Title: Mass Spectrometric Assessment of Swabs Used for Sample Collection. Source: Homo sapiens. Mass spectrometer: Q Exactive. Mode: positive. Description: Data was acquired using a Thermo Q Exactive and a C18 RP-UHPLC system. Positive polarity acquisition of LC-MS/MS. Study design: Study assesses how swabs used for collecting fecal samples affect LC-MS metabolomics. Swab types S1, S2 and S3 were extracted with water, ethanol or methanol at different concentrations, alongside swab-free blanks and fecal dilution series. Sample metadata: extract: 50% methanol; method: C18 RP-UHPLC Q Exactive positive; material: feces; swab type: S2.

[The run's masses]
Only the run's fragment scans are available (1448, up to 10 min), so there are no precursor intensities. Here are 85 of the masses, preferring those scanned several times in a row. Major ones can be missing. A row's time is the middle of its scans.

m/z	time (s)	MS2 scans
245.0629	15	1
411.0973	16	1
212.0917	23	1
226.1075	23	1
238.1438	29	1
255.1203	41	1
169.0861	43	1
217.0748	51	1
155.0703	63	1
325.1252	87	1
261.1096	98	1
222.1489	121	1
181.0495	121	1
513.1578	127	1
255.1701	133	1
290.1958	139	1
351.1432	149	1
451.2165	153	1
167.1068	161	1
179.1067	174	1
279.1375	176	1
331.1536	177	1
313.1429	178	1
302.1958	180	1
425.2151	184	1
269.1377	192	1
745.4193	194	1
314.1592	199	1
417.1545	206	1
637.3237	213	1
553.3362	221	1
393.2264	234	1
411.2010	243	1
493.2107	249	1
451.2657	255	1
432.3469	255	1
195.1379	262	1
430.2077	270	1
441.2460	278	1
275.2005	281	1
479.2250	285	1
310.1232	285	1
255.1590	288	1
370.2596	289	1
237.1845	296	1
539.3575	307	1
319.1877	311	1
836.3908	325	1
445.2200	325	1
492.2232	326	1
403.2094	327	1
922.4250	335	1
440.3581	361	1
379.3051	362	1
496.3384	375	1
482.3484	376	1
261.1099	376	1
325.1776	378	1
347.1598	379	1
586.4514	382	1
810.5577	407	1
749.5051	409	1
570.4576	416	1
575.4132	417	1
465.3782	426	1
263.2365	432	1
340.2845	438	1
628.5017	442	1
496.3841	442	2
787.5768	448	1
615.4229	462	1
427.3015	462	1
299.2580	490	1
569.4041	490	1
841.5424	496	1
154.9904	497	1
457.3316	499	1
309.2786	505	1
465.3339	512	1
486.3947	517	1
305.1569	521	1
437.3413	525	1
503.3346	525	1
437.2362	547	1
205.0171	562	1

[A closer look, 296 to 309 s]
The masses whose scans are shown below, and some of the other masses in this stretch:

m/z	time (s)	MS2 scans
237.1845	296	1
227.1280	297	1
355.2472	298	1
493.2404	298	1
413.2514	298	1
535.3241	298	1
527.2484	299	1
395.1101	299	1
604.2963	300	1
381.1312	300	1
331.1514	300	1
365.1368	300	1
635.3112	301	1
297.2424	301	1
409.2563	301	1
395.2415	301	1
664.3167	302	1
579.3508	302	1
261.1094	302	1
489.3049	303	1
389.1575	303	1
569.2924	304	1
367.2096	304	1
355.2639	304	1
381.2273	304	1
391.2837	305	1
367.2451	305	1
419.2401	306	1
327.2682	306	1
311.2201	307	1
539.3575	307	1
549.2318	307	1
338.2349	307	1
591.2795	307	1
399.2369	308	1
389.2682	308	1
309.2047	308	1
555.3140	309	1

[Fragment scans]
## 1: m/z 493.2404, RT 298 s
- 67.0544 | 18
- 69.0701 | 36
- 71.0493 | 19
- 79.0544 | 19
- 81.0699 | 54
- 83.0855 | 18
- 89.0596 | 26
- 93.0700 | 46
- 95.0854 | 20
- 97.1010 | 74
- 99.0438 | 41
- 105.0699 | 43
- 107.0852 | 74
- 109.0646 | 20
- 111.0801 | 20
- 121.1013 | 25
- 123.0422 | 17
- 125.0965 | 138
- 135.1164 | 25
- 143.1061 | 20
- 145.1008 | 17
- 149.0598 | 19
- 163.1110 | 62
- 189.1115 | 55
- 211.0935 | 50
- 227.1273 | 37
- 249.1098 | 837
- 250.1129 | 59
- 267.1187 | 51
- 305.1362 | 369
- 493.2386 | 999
C24H38NaO9+; most likely C24H38O9 as [M+Na]+. No structure assigned. Estimated probability 0.84.
Fragment ions: 69.0701 = C5H9+; 81.0699 = C6H9+; 93.0700 = C7H9+; 97.1010 = C7H13+; 99.0438 = C5H7O2+; 105.0699 = C8H9+; 107.0852 = C8H11+; 125.0965 = C8H13O+; 163.1110 = C11H15O+; 189.1115 = C9H17O4+; 211.0935 = C9H16NaO4+; 227.1273 = C12H19O4+; 249.1098 = C12H18NaO4+; 305.1362 = C15H22NaO5+; 493.2386 = precursor

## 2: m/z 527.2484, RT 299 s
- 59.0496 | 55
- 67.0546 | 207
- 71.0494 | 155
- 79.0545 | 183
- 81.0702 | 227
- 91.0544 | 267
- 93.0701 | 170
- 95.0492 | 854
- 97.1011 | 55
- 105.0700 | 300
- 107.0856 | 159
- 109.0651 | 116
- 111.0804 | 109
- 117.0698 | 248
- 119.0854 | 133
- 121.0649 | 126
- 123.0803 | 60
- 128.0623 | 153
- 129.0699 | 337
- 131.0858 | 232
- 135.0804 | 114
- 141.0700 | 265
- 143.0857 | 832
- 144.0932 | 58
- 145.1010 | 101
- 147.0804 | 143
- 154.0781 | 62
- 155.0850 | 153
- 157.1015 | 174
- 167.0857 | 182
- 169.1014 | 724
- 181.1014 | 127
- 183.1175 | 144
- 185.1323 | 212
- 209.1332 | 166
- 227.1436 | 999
C26H39O11+; most likely C26H38O11 as [M+H]+. No structure assigned. Estimated probability 0.89.
Fragment ions: 59.0496 = C3H7O+; 67.0546 = C5H7+; 71.0494 = C4H7O+; 79.0545 = C6H7+; 81.0702 = C6H9+; 91.0544 = C7H7+; 93.0701 = C7H9+; 95.0492 = C6H7O+; 97.1011 = C7H13+; 105.0700 = C8H9+; 107.0856 = C8H11+; 109.0651 = C7H9O+; 111.0804 = C7H11O+; 117.0698 = C9H9+; 119.0854 = C9H11+; 121.0649 = C8H9O+; 123.0803 = C8H11O+; 128.0623 = C10H8+•; 129.0699 = C10H9+; 131.0858 = C10H11+; 135.0804 = C9H11O+; 141.0700 = C11H9+; 143.0857 = C11H11+; 145.1010 = C11H13+; 147.0804 = C10H11O+; 155.0850 = C12H11+; 157.1015 = C12H13+; 167.0857 = C13H11+; 169.1014 = C13H13+; 181.1014 = C14H13+; 183.1175 = C14H15+; 185.1323 = C14H17+; 209.1332 = C16H17+; 227.1436 = C16H19O+

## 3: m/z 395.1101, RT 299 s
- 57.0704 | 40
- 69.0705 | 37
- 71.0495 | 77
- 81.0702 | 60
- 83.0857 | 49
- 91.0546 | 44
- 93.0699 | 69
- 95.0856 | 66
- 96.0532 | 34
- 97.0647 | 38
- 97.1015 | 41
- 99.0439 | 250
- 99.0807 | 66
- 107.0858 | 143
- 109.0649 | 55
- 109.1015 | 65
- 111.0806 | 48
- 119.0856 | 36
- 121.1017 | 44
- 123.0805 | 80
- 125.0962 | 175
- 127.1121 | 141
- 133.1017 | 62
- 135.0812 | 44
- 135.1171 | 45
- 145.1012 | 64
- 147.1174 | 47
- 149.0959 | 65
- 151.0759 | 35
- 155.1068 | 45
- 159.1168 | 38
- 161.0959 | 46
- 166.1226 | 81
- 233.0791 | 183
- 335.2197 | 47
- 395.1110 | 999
Likely COc1cc(C(=O)C2(C)OC2(C)C(=O)c2ccc(O)c(OC)c2)ccc1O or a close isomer (C20H20O7, [M+Na]+). Estimated probability 0.72.
Ranked candidates for C20H20O7 [M+Na]+: COc1cc(C(=O)C2(C)OC2(C)C(=O)c2ccc(O)c(OC)c2)ccc1O, p=19%; something else, p=81%
Fragment ions: 57.0704 = C4H9+; 69.0705 = C5H9+; 71.0495 = C4H7O+; 81.0702 = C6H9+; 83.0857 = C6H11+; 91.0546 = C7H7+; 93.0699 = C7H9+; 95.0856 = C7H11+; 97.0647 = C6H9O+; 97.1015 = C7H13+; 99.0439 = C5H7O2+; 99.0807 = C6H11O+; 107.0858 = C8H11+; 109.0649 = C7H9O+; 109.1015 = C8H13+; 111.0806 = C7H11O+; 119.0856 = C9H11+; 121.1017 = C9H13+; 123.0805 = C8H11O+; 125.0962 = C8H13O+; 127.1121 = C8H15O+; 133.1017 = C10H13+; 135.0812 = C9H11O+; 135.1171 = C10H15+; 145.1012 = C11H13+; 147.1174 = C11H15+; 149.0959 = C10H13O+; 151.0759 = C9H11O2+; 155.1068 = C9H15O2+; 159.1168 = C12H15+; 161.0959 = C11H13O+; 233.0791 = C11H14NaO4+; 395.1110 = precursor

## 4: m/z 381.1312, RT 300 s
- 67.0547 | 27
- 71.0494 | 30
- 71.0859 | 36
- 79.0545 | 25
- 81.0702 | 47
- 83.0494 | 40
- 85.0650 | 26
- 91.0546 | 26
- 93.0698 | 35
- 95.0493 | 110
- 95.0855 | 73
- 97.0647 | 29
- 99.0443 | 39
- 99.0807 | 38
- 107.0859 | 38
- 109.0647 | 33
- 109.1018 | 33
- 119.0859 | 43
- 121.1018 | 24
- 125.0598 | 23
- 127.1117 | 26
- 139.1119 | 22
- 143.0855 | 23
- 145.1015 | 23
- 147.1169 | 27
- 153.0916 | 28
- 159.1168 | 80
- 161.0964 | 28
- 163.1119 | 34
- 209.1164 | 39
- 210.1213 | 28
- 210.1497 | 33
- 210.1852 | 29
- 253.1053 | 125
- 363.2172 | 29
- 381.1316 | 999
Tentative composition C20H22NaO6+. Estimated probability 0.73.
Fragment ions: 67.0547 = C5H7+; 71.0494 = C4H7O+; 71.0859 = C5H11+; 79.0545 = C6H7+; 81.0702 = C6H9+; 83.0494 = C5H7O+; 85.0650 = C5H9O+; 91.0546 = C7H7+; 93.0698 = C7H9+; 95.0493 = C6H7O+; 95.0855 = C7H11+; 97.0647 = C6H9O+; 99.0443 = C5H7O2+; 99.0807 = C6H11O+; 107.0859 = C8H11+; 109.0647 = C7H9O+; 109.1018 = C8H13+; 119.0859 = C9H11+; 121.1018 = C9H13+; 125.0598 = C7H9O2+; 127.1117 = C8H15O+; 139.1119 = C9H15O+; 143.0855 = C11H11+; 145.1015 = C11H13+; 147.1169 = C11H15+; 153.0916 = C9H13O2+; 159.1168 = C12H15+; 161.0964 = C11H13O+; 163.1119 = C11H15O+; 381.1316 = precursor

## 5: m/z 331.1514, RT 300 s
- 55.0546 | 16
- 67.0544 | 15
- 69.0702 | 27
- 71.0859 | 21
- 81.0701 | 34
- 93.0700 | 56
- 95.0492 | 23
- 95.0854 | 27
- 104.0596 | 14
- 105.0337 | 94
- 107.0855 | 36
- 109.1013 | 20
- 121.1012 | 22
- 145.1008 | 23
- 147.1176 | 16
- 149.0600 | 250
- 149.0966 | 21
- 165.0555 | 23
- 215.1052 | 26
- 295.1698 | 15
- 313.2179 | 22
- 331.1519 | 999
C17H24NaO5+; most likely C17H24O5 as [M+Na]+. No structure assigned. Estimated probability 0.79.
Fragment ions: 55.0546 = C4H7+; 67.0544 = C5H7+; 69.0702 = C5H9+; 71.0859 = C5H11+; 81.0701 = C6H9+; 93.0700 = C7H9+; 95.0492 = C6H7O+; 95.0854 = C7H11+; 105.0337 = C7H5O+; 107.0855 = C8H11+; 109.1013 = C8H13+; 121.1012 = C9H13+; 145.1008 = C11H13+; 147.1176 = C11H15+; 149.0600 = C9H9O2+; 149.0966 = C10H13O+; 165.0555 = C9H9O3+; 215.1052 = C12H16NaO2+; 331.1519 = precursor

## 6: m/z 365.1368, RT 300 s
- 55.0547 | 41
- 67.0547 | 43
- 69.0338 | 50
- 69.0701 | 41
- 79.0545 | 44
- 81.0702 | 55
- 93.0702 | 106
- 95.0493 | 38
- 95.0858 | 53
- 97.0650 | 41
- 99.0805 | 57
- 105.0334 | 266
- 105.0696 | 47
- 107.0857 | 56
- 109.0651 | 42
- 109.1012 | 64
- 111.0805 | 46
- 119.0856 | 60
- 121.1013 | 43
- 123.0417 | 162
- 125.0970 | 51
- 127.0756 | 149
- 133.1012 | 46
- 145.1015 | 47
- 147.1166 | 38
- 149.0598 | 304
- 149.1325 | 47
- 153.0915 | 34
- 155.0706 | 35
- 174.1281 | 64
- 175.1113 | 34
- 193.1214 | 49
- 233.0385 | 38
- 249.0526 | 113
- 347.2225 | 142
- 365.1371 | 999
Tentative composition C20H22NaO5+. This scan alone may not settle the call. Estimated probability 0.69.
Fragment ions: 55.0547 = C4H7+; 67.0547 = C5H7+; 69.0338 = C4H5O+; 69.0701 = C5H9+; 79.0545 = C6H7+; 81.0702 = C6H9+; 93.0702 = C7H9+; 95.0493 = C6H7O+; 95.0858 = C7H11+; 97.0650 = C6H9O+; 99.0805 = C6H11O+; 105.0334 = C7H5O+; 105.0696 = C8H9+; 107.0857 = C8H11+; 109.0651 = C7H9O+; 109.1012 = C8H13+; 111.0805 = C7H11O+; 119.0856 = C9H11+; 121.1013 = C9H13+; 123.0417 = C5H8NaO2+; 125.0970 = C8H13O+; 127.0756 = C7H11O2+; 133.1012 = C10H13+; 145.1015 = C11H13+; 147.1166 = C11H15+; 149.0598 = C9H9O2+; 149.1325 = C11H17+; 153.0915 = C9H13O2+; 155.0706 = C8H11O3+; 175.1113 = C12H15O+; 249.0526 = C14H10NaO3+; 365.1371 = precursor

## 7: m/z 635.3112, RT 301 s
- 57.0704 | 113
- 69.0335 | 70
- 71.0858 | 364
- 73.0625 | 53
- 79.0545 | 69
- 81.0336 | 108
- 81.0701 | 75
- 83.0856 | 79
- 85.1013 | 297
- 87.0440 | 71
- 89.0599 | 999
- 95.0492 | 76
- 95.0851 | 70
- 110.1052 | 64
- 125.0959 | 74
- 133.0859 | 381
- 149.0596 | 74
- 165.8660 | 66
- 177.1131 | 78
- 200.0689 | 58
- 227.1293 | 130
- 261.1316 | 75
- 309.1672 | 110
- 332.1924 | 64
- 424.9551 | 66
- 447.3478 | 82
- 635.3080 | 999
Fragments with one fitting formula: 133.0859 C6H13O3+, 95.0851 C7H11+, 95.0492 C6H7O+, 89.0599 C4H9O2+, 87.0440 C4H7O2+, 85.1013 C6H13+, 83.0856 C6H11+, 81.0701 C6H9+, 81.0336 C5H5O+, 79.0545 C6H7+, 71.0858 C5H11+, 69.0335 C4H5O+, 57.0704 C4H9+. Commonly read as 133.0859 (polyethylene glycol unit), 89.0599 (polyethylene glycol unit), though other structures fit. No confident formula. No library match.

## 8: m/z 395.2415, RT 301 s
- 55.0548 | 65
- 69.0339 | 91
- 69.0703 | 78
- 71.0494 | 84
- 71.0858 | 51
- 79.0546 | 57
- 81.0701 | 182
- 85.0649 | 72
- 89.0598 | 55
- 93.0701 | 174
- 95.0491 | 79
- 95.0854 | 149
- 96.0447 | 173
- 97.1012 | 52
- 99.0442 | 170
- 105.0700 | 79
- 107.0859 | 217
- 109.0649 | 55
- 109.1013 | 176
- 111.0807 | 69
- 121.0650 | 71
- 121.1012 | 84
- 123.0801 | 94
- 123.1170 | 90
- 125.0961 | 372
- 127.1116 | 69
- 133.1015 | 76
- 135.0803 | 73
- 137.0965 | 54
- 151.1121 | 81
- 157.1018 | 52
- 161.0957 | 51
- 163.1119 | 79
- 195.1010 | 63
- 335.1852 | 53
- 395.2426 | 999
Tentative formulas, best first: C22H35O6+ 0.80; C21H32N4NaO2+ 0.08. Assuming C22H35O6+: assigned product ions: 335.1852 C19H27O5+, 195.1010 C11H15O3+, 163.1119 C11H15O+, 161.0957 C11H13O+, 157.1018 C12H13+, 151.1121 C10H15O+, 137.0965 C9H13O+, 135.0803 C9H11O+, 133.1015 C10H13+, 127.1116 C8H15O+, 125.0961 C8H13O+, 123.1170 C9H15+, 123.0801 C8H11O+, 121.1012 C9H13+, 121.0650 C8H9O+, 111.0807 C7H11O+, 109.1013 C8H13+, 109.0649 C7H9O+, 107.0859 C8H11+, 105.0700 C8H9+, 99.0442 C5H7O2+, 97.1012 C7H13+, 95.0854 C7H11+, 95.0491 C6H7O+, 93.0701 C7H9+, 85.0649 C5H9O+, 81.0701 C6H9+, 79.0546 C6H7+, 71.0858 C5H11+, 71.0494 C4H7O+, 69.0703 C5H9+, 69.0339 C4H5O+, 55.0548 C4H7+. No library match. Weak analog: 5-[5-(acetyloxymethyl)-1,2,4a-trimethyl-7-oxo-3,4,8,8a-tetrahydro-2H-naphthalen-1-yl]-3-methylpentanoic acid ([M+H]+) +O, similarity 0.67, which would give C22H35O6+.

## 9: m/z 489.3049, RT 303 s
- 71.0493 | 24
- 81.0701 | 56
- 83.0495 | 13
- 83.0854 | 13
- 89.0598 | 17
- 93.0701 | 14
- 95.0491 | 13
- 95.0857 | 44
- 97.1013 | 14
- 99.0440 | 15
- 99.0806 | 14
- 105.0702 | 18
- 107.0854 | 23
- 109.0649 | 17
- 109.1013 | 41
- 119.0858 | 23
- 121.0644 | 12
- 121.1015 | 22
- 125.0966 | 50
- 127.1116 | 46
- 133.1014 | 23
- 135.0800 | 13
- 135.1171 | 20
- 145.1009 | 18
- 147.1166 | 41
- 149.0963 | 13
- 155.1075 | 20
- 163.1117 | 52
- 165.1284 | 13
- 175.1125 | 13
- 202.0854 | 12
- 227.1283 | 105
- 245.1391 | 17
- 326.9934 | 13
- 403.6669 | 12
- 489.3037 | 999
Tentative formulas, best first: C25H45O9+ 0.76. Top candidate: [M+H]+ of C25H44O9. Assuming C25H45O9+: assigned product ions: 245.1391 C12H21O5+, 227.1283 C12H19O4+, 175.1125 C12H15O+, 165.1284 C11H17O+, 163.1117 C11H15O+, 155.1075 C9H15O2+, 149.0963 C10H13O+, 147.1166 C11H15+, 145.1009 C11H13+, 135.1171 C10H15+, 135.0800 C9H11O+, 133.1014 C10H13+, 127.1116 C8H15O+, 125.0966 C8H13O+, 121.1015 C9H13+, 121.0644 C8H9O+, 119.0858 C9H11+, 109.1013 C8H13+, 109.0649 C7H9O+, 107.0854 C8H11+, 105.0702 C8H9+, 99.0806 C6H11O+, 99.0440 C5H7O2+, 97.1013 C7H13+, 95.0857 C7H11+, 95.0491 C6H7O+, 93.0701 C7H9+, 89.0598 C4H9O2+, 83.0854 C6H11+, 83.0495 C5H7O+, 81.0701 C6H9+, 71.0493 C4H7O+. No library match.

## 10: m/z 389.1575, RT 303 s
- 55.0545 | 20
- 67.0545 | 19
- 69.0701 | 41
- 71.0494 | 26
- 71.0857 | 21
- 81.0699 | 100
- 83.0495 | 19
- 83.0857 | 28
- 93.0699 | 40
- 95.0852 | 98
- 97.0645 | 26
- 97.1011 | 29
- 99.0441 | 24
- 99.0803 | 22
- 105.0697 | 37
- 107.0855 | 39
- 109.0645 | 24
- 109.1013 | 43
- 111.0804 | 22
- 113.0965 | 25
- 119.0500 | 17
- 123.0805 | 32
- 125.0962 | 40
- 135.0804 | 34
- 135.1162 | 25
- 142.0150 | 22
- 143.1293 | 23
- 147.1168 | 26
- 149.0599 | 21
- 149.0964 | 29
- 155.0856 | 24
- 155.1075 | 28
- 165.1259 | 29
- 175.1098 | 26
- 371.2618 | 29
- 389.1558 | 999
Tentative composition C19H26NaO7+. This scan alone may not settle the call. Estimated probability 0.79.
Fragment ions: 55.0545 = C4H7+; 67.0545 = C5H7+; 69.0701 = C5H9+; 71.0494 = C4H7O+; 71.0857 = C5H11+; 81.0699 = C6H9+; 83.0495 = C5H7O+; 83.0857 = C6H11+; 93.0699 = C7H9+; 95.0852 = C7H11+; 97.0645 = C6H9O+; 97.1011 = C7H13+; 99.0441 = C5H7O2+; 99.0803 = C6H11O+; 105.0697 = C8H9+; 107.0855 = C8H11+; 109.0645 = C7H9O+; 109.1013 = C8H13+; 111.0804 = C7H11O+; 113.0965 = C7H13O+; 119.0500 = C8H7O+; 123.0805 = C8H11O+; 125.0962 = C8H13O+; 135.0804 = C9H11O+; 135.1162 = C10H15+; 147.1168 = C11H15+; 149.0599 = C9H9O2+; 149.0964 = C10H13O+; 155.0856 = C12H11+; 155.1075 = C9H15O2+; 165.1259 = C9H18NaO+; 175.1098 = C10H16NaO+; 389.1558 = precursor

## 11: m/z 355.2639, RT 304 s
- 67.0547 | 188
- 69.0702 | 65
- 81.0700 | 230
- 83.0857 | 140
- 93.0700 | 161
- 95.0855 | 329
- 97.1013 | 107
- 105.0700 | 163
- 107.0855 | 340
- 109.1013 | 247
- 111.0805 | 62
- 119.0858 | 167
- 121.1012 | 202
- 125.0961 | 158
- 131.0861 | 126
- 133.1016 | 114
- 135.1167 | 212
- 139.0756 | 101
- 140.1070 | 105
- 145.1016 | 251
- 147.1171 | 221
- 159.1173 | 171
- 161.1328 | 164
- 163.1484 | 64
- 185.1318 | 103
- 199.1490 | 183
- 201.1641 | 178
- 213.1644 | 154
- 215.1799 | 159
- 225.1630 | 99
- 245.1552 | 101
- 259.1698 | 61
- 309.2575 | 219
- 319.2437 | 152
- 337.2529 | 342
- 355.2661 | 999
Precursor loses H2O to 337.2529, 2 H2O to 319.2437. Fragments with one fitting formula: 163.1484 C12H19+, 161.1328 C12H17+, 159.1173 C12H15+, 147.1171 C11H15+, 145.1016 C11H13+, 140.1070 C8H14NO+, 135.1167 C10H15+, 133.1016 C10H13+, 131.0861 C10H11+, 125.0961 C8H13O+, 121.1012 C9H13+, 119.0858 C9H11+, 111.0805 C7H11O+, 109.1013 C8H13+, 107.0855 C8H11+, 105.0700 C8H9+, 97.1013 C7H13+, 95.0855 C7H11+, 93.0700 C7H9+, 83.0857 C6H11+, 81.0700 C6H9+, 69.0702 C5H9+, 67.0547 C5H7+. No confident formula. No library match.

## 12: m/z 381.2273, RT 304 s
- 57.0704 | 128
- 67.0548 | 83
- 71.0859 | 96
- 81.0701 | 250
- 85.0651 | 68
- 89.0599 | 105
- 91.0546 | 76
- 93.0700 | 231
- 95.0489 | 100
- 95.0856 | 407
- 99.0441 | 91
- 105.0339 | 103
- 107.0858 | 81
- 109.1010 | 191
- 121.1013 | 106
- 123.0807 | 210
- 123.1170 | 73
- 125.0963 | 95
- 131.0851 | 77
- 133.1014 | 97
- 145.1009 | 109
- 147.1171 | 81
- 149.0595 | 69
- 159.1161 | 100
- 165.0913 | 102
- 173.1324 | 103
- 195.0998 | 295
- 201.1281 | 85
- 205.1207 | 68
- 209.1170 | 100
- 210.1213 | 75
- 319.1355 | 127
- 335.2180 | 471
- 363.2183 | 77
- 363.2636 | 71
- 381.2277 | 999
Tentative composition C21H33O6+. This scan alone may not settle the call. Estimated probability 0.79.
Fragment ions: 57.0704 = C4H9+; 67.0548 = C5H7+; 71.0859 = C5H11+; 81.0701 = C6H9+; 85.0651 = C5H9O+; 91.0546 = C7H7+; 93.0700 = C7H9+; 95.0489 = C6H7O+; 95.0856 = C7H11+; 99.0441 = C5H7O2+; 105.0339 = C7H5O+; 107.0858 = C8H11+; 109.1010 = C8H13+; 121.1013 = C9H13+; 123.0807 = C8H11O+; 123.1170 = C9H15+; 125.0963 = C8H13O+; 131.0851 = C10H11+; 133.1014 = C10H13+; 145.1009 = C11H13+; 147.1171 = C11H15+; 149.0595 = C9H9O2+; 159.1161 = C12H15+; 165.0913 = C10H13O2+; 173.1324 = C13H17+; 201.1281 = C14H17O+; 209.1170 = C12H17O3+; 363.2183 = C21H31O5+ (H2O lost); 381.2277 = precursor

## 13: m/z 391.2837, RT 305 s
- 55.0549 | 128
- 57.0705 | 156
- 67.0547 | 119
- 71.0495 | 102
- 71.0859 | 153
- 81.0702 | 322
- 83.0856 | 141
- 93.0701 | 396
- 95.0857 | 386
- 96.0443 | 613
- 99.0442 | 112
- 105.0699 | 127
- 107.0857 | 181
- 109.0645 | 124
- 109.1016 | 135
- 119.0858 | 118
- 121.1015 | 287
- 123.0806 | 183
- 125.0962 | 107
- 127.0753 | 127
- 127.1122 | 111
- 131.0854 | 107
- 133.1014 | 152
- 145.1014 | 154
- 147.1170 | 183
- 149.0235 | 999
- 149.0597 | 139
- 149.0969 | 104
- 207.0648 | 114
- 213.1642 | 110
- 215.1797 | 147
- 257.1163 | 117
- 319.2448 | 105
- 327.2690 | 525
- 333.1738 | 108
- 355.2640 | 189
C24H39O4+; most likely C24H38O4 as [M+H]+. No structure assigned. Estimated probability 0.85.
Ranked candidates for C24H38O4 [M+H]+: Apocholic acid, CC(CCC(=O)O)C1CCC2=C3CCC4CC(O)CCC4(C)C3CC(O)C21C, p=23%; 3beta,6beta-Dihydroxychol-4-en-24-oic Acid, CC(CCC(=O)O)C1CCC2C3CC(O)C4=CC(O)CCC4(C)C3CCC12C, p=9%; CC(=O)OCC=C(C)CCC=C(C)CCC=C(CCC=C(C)C)COC(C)=O, p=5%; CC12CCC3C(CCC4CC(OC=O)CCC43C)C1CCC2CCCC(=O)O, p=4%; something else, p=59%
Fragment ions: 55.0549 = C4H7+; 57.0705 = C4H9+; 67.0547 = C5H7+; 71.0495 = C4H7O+; 71.0859 = C5H11+; 81.0702 = C6H9+; 83.0856 = C6H11+; 93.0701 = C7H9+; 95.0857 = C7H11+; 99.0442 = C5H7O2+; 105.0699 = C8H9+; 107.0857 = C8H11+; 109.0645 = C7H9O+; 109.1016 = C8H13+; 119.0858 = C9H11+; 121.1015 = C9H13+; 123.0806 = C8H11O+; 125.0962 = C8H13O+; 127.0753 = C7H11O2+; 127.1122 = C8H15O+; 131.0854 = C10H11+; 133.1014 = C10H13+; 145.1014 = C11H13+; 147.1170 = C11H15+; 149.0235 = C8H5O3+; 149.0597 = C9H9O2+; 149.0969 = C10H13O+; 207.0648 = C11H11O4+; 213.1642 = C16H21+; 215.1797 = C16H23+; 327.2690 = C23H35O+ (CH2O2 + H2O lost); 355.2640 = C24H35O2+ (2 H2O lost)

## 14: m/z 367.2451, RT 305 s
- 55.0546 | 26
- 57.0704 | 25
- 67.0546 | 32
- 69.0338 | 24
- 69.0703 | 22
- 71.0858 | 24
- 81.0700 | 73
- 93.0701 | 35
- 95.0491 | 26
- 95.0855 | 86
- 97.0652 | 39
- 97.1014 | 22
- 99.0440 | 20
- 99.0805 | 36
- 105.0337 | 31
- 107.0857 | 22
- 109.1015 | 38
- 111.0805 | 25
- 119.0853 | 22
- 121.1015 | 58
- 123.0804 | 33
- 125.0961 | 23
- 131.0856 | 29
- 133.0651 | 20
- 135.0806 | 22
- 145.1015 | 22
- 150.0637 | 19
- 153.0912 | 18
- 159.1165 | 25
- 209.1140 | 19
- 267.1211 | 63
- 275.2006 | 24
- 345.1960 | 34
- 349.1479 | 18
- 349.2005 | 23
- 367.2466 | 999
Fragments with one fitting formula: 159.1165 C12H15+, 145.1015 C11H13+, 135.0806 C9H11O+, 131.0856 C10H11+, 125.0961 C8H13O+, 123.0804 C8H11O+, 121.1015 C9H13+, 119.0853 C9H11+, 111.0805 C7H11O+, 109.1015 C8H13+, 107.0857 C8H11+, 99.0805 C6H11O+, 99.0440 C5H7O2+, 97.1014 C7H13+, 97.0652 C6H9O+, 95.0855 C7H11+, 95.0491 C6H7O+, 93.0701 C7H9+, 81.0700 C6H9+, 71.0858 C5H11+, 69.0703 C5H9+, 69.0338 C4H5O+, 67.0546 C5H7+, 57.0704 C4H9+, 55.0546 C4H7+. No confident formula. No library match.

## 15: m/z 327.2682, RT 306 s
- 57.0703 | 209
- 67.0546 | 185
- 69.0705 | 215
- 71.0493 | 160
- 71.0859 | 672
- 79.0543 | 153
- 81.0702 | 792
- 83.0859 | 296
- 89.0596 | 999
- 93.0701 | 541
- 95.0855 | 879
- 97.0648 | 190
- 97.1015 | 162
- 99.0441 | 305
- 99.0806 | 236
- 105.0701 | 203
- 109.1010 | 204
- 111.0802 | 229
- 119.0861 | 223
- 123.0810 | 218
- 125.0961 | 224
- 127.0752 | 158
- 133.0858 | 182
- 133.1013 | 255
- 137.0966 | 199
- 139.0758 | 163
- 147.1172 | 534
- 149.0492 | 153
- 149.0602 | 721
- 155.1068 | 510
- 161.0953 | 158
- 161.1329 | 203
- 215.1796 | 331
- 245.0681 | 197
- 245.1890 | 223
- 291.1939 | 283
Tentative composition C23H35O+. This scan alone may not settle the call. Estimated probability 0.76.
Ranked candidates: CC(CC=O)C1CCC2C3CCC4CC(O)CCC4(C)C3CC(O)C12C as [M+H-2H2O]+ (in silico), p=4%; C=C=CC(O)C1CCC2C3CCC4CC(O)CCC4(C)C3CCC12C as [M+H-H2O]+, p=3%; C=C1C=CCC23CCC4C(CCC5CC(O)CCC54C)C2CCC13 as [M+H]+, p=3%; something else, p=90%
Fragment ions: 57.0703 = C4H9+; 67.0546 = C5H7+; 69.0705 = C5H9+; 71.0493 = C4H7O+; 71.0859 = C5H11+; 79.0543 = C6H7+; 81.0702 = C6H9+; 83.0859 = C6H11+; 93.0701 = C7H9+; 95.0855 = C7H11+; 97.0648 = C6H9O+; 97.1015 = C7H13+; 99.0806 = C6H11O+; 105.0701 = C8H9+; 109.1010 = C8H13+; 111.0802 = C7H11O+; 119.0861 = C9H11+; 123.0810 = C8H11O+; 125.0961 = C8H13O+; 133.1013 = C10H13+; 137.0966 = C9H13O+; 147.1172 = C11H15+; 161.0953 = C11H13O+; 161.1329 = C12H17+; 215.1796 = C16H23+

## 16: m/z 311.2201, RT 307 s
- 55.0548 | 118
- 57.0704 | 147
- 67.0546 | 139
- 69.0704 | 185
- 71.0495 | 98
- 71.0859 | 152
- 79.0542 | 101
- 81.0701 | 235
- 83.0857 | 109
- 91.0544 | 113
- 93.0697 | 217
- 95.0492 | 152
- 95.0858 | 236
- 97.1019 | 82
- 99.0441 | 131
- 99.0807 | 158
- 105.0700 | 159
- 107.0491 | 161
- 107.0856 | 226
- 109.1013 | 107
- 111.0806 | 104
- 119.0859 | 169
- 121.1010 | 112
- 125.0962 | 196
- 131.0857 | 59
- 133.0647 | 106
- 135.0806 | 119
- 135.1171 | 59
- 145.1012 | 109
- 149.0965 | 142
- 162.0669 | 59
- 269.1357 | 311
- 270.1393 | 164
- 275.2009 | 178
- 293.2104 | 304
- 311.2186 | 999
Precursor loses H2O to 293.2104. Fragments with one fitting formula: 149.0965 C10H13O+, 135.1171 C10H15+, 135.0806 C9H11O+, 125.0962 C8H13O+, 121.1010 C9H13+, 119.0859 C9H11+, 111.0806 C7H11O+, 109.1013 C8H13+, 107.0856 C8H11+, 107.0491 C7H7O+, 105.0700 C8H9+, 99.0807 C6H11O+, 99.0441 C5H7O2+, 97.1019 C7H13+, 95.0858 C7H11+, 95.0492 C6H7O+, 93.0697 C7H9+, 91.0544 C7H7+, 83.0857 C6H11+, 81.0701 C6H9+, 79.0542 C6H7+, 71.0859 C5H11+, 71.0495 C4H7O+, 69.0704 C5H9+, 67.0546 C5H7+, 57.0704 C4H9+, 55.0548 C4H7+. Commonly read as 91.0544 (benzyl or tropylium), though other structures fit. No confident formula. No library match.

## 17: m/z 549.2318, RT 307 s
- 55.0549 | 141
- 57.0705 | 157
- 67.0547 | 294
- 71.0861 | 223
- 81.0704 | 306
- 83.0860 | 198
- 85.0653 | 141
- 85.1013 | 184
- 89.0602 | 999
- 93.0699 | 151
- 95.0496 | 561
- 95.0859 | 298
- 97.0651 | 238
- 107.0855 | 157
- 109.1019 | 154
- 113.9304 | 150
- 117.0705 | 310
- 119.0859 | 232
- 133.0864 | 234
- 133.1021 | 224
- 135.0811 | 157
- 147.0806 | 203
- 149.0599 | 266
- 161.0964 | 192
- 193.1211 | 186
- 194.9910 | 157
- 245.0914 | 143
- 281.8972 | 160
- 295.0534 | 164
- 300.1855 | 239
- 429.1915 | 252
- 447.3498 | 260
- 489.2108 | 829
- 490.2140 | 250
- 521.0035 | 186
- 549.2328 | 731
Precursor loses C2H4O2 to 489.2108. Fragments with one fitting formula: 135.0811 C9H11O+, 133.0864 C6H13O3+, 119.0859 C9H11+, 117.0705 C9H9+, 109.1019 C8H13+, 107.0855 C8H11+, 97.0651 C6H9O+, 95.0859 C7H11+, 95.0496 C6H7O+, 93.0699 C7H9+, 89.0602 C4H9O2+, 85.1013 C6H13+, 85.0653 C5H9O+, 83.0860 C6H11+, 81.0704 C6H9+, 71.0861 C5H11+, 67.0547 C5H7+, 57.0705 C4H9+, 55.0549 C4H7+. Commonly read as 133.0864 (polyethylene glycol unit), 89.0602 (polyethylene glycol unit), though other structures fit. No confident formula. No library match.

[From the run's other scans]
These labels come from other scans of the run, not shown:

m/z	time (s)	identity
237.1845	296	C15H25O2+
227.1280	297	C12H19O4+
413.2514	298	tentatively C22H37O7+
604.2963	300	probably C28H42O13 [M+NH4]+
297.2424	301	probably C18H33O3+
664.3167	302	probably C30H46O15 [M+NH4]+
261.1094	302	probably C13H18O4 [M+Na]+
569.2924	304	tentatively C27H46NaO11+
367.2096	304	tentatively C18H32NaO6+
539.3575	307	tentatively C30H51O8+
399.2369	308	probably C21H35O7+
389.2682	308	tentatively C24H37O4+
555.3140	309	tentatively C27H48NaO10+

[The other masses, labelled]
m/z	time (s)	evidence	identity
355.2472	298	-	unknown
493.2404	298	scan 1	probably C24H38O9 [M+Na]+
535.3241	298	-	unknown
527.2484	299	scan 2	probably C26H38O11 [M+H]+
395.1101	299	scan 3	likely COc1cc(C(=O)C2(C)OC2(C)C(=O)c2ccc(O)c(OC)c2)ccc1O or an isomer, C20H20O7 [M+Na]+
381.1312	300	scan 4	tentatively C20H22NaO6+
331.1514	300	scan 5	probably C17H24O5 [M+Na]+
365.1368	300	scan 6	tentatively C20H22NaO5+
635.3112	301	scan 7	unknown
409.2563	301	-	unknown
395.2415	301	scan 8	unknown
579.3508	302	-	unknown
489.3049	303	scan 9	unknown
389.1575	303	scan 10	tentatively C19H26NaO7+
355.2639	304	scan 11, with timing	probably [M+H-2H2O]+ of the molecule that gives 391.2837 (C24H38O4)
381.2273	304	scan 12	tentatively C21H33O6+
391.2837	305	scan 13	probably C24H38O4 [M+H]+
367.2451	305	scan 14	unknown
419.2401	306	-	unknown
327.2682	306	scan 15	tentatively C23H35O+
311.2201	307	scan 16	unknown
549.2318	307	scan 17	unknown
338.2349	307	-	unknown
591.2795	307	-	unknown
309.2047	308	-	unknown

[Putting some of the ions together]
- At 305 s, 2 masses probably come from one molecule, C24H38O4: 391.2837 [M+H]+ and 355.2639 [M+H-2H2O]+.